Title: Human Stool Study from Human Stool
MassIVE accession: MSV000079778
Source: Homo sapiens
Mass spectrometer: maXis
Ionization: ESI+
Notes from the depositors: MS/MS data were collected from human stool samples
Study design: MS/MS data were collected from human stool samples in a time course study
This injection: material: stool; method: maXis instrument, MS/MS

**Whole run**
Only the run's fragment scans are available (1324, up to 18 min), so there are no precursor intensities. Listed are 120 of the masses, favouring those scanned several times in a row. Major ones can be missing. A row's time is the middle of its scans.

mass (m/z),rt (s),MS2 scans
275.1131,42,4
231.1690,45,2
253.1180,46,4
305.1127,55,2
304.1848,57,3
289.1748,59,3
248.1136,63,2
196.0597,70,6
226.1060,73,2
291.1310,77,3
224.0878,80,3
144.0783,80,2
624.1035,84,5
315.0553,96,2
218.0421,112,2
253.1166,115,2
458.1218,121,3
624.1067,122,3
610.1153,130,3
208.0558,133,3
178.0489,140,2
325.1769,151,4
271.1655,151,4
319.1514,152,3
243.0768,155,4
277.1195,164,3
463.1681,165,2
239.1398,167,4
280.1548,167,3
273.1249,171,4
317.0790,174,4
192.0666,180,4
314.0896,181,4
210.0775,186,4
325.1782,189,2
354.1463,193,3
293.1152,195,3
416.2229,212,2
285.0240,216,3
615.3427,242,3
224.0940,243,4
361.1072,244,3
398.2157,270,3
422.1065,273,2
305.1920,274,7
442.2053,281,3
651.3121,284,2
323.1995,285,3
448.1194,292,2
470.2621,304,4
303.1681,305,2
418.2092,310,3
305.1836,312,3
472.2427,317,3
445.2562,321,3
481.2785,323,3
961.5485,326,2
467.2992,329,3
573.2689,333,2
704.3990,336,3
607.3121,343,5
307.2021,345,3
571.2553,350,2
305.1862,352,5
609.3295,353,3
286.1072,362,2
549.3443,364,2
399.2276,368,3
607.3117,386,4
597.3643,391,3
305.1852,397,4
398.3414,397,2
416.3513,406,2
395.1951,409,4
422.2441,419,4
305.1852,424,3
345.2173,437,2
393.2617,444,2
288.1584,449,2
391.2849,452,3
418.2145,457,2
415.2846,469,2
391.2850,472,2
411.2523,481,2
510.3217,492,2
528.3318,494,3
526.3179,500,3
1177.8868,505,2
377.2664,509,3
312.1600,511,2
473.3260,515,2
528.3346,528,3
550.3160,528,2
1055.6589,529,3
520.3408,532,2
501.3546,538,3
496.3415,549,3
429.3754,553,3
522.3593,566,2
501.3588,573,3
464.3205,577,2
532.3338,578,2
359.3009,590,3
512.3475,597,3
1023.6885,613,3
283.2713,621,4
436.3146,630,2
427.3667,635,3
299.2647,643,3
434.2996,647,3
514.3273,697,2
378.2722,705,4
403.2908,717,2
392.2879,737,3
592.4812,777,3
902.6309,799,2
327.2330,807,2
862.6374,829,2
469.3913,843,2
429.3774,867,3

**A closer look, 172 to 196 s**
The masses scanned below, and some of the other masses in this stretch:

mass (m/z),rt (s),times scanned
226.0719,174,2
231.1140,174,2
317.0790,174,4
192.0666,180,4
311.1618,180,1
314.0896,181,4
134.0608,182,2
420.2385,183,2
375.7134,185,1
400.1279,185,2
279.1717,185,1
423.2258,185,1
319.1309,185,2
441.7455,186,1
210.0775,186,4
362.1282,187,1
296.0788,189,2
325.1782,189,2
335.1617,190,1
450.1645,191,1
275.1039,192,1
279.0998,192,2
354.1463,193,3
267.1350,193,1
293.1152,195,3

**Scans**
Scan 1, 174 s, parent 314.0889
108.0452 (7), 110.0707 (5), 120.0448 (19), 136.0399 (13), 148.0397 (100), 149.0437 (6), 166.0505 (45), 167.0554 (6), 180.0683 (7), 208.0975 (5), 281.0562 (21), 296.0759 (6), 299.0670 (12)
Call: Likely formula C13H15NO8 ([M+H]+, ion C13H16NO8+).
Ranked candidates for C13H15NO8 [M+H]+: CC(O)(CC(Nc1cc(C(=O)O)ccc1O)C(=O)O)C(=O)O: 17%; O=CC(O)C(O)C(O)C(=O)CNc1c(O)cccc1C(=O)O (in silico): 3%; not listed: 80%

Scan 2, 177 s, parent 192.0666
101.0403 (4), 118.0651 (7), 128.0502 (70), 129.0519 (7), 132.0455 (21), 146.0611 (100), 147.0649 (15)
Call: [M+H]+ of C10H9NO3. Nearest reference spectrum (2-oxo-2,3-dihydro-1H-indol-3-yl)acetic acid, O=C(O)CC1C(O)=Nc2ccccc21; the fit is partial, so an isomer is as likely. Alternative with the same formula: 2-oxo-1,2,3,4-tetrahydroquinoline-4-carboxylic acid (O=C1CC(C(=O)O)c2ccccc2N1).

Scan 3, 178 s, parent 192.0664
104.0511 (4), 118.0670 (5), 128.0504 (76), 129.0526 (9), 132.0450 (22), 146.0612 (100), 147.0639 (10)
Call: Neutral formula C10H9NO3 ([M+H]+); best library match (2-oxo-2,3-dihydro-1H-indol-3-yl)acetic acid, SMILES O=C(O)CC1C(O)=Nc2ccccc21.

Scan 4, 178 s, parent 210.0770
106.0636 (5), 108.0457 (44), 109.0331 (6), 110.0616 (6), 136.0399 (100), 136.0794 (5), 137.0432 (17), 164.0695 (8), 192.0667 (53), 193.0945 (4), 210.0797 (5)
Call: Losses from the precursor: H2O to 192.0667. Tentative composition C10H12NO4+. A better scan would help confirm this.

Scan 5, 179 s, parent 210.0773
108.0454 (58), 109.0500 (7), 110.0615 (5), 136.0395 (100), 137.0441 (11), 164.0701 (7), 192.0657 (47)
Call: The ion is C10H12NO4+.

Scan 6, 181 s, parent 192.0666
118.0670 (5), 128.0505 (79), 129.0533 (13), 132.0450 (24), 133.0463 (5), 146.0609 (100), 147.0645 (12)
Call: Losses from the precursor: CH2O2 to 146.0609, C2H4O2 to 132.0450, CH2O2 + H2O to 128.0505. Tentative composition C10H10NO3+. A better scan would help confirm this.

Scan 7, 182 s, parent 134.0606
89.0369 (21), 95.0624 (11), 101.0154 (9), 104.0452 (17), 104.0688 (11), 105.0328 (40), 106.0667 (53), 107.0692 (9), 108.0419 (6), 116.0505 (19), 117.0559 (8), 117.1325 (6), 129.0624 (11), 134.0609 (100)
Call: Losses from the precursor: H2O to 116.0505. The ion is C8H8NO+. A better scan would help confirm this.

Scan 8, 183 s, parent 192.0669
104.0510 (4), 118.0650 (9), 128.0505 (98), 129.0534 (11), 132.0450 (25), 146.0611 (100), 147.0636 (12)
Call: Putatively (2-oxo-2,3-dihydro-1H-indol-3-yl)acetic acid (C10H9NO3, [M+H]+): OC(=O)CC1C(O)=Nc2ccccc21

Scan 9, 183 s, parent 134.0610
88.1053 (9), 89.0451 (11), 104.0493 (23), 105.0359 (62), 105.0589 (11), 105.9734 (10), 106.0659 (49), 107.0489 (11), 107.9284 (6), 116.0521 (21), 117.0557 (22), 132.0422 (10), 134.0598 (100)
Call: Losses from the precursor: HCN to 107.0489, CO to 106.0659, CH2O to 104.0493. Tentative composition C8H8NO+. A better scan would help confirm this.

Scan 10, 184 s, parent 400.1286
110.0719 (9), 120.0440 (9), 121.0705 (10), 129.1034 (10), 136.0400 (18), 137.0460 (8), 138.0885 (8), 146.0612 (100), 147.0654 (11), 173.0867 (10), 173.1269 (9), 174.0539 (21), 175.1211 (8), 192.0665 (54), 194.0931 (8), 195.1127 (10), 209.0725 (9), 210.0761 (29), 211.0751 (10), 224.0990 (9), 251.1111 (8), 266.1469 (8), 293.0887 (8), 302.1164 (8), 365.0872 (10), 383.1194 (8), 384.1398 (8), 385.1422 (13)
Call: Fragments with one fitting formula: 129.1034 C6H13N2O+. Candidate ion formulas, none certain: C15H22N5O6S+, score 0.13.

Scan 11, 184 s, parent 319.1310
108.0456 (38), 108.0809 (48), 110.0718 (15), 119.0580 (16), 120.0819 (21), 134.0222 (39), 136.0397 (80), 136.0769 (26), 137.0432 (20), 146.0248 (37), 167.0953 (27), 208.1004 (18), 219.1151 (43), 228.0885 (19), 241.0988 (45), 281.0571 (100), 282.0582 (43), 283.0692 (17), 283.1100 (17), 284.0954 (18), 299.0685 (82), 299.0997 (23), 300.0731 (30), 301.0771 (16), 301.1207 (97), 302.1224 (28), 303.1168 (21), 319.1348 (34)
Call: Losses from the precursor: H2O to 301.1207, 2 H2O to 283.1100. Fragments with one fitting formula: 108.0809 C7H10N+.

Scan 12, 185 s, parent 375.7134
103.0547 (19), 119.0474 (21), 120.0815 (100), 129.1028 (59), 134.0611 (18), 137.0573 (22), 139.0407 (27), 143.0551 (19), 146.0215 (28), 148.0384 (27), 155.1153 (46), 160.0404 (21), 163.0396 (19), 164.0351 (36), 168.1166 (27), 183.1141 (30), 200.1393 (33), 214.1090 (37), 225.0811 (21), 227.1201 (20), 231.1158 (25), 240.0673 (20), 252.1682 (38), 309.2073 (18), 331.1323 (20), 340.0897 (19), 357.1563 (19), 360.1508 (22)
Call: Fragments with one fitting formula: 120.0815 C8H10N+, 103.0547 C8H7+.

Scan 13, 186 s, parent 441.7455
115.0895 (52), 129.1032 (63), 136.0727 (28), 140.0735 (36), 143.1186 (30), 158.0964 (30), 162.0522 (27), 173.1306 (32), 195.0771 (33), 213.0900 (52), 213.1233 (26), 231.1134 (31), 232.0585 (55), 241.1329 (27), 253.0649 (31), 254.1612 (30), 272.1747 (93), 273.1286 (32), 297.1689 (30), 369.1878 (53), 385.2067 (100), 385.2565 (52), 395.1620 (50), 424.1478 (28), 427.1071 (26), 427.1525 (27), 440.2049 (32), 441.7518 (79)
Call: Fragments with one fitting formula: 158.0964 C11H12N+, 143.1186 C7H15N2O+, 129.1032 C6H13N2O+.

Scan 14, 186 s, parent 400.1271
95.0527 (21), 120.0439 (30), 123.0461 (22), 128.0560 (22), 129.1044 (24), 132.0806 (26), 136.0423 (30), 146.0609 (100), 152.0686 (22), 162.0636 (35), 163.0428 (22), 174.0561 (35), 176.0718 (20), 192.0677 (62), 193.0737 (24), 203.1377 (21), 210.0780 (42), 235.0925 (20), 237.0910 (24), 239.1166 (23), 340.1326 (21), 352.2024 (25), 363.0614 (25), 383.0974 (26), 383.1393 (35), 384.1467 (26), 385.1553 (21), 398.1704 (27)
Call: Losses from the precursor: NH3 to 383.0974. Fragments with one fitting formula: 132.0806 C9H10N+.

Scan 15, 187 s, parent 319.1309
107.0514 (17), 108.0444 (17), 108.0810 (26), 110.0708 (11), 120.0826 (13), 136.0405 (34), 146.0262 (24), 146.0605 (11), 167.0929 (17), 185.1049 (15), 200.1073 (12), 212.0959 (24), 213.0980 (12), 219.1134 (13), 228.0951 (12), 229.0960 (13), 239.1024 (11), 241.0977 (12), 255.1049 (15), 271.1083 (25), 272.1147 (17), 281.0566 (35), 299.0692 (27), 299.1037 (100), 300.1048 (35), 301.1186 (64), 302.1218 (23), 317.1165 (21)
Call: Likely metal adduct ion.

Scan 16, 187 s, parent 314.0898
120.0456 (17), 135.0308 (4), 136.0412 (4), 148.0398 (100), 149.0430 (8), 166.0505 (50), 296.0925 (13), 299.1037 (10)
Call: Likely formula C13H15NO8 ([M+H]+, ion C13H16NO8+).

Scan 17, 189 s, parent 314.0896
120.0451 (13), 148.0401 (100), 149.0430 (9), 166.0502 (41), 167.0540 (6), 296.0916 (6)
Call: Assigned ions: 166.0502 C8H8NO3+, 148.0401 C8H6NO2+, 120.0451 C7H6NO+. Likely formula C13H15NO8 ([M+H]+, ion C13H16NO8+).

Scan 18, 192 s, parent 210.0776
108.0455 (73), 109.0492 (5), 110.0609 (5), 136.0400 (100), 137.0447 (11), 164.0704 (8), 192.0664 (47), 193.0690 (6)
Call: Fragments: 136.0400 C7H6NO2+, 108.0455 C6H6NO+. The ion is C10H12NO4+.

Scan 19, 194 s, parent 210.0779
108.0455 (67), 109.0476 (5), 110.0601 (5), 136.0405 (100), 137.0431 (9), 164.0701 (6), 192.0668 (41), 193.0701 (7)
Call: The ion is C10H12NO4+.

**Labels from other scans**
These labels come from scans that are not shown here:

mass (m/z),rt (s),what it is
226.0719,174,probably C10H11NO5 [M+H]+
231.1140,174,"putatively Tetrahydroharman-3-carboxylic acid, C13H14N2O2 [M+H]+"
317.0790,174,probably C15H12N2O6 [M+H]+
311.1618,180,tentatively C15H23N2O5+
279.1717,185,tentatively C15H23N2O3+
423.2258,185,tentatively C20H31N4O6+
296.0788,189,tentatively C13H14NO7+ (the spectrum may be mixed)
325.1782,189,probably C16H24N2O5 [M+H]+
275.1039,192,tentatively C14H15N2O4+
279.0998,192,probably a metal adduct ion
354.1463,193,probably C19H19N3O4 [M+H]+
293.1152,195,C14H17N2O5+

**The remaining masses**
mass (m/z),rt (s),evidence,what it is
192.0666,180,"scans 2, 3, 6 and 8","putatively (2-oxo-2,3-dihydro-1H-indol-3-yl)acetic acid, C10H9NO3 [M+H]+"
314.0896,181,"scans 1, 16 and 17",probably C13H15NO8 [M+H]+
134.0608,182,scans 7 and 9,probably C8H8NO+
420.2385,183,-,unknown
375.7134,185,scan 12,unknown
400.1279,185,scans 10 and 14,unknown
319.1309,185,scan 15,probably a metal adduct ion
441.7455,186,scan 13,unknown
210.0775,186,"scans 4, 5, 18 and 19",tentatively C10H12NO4+
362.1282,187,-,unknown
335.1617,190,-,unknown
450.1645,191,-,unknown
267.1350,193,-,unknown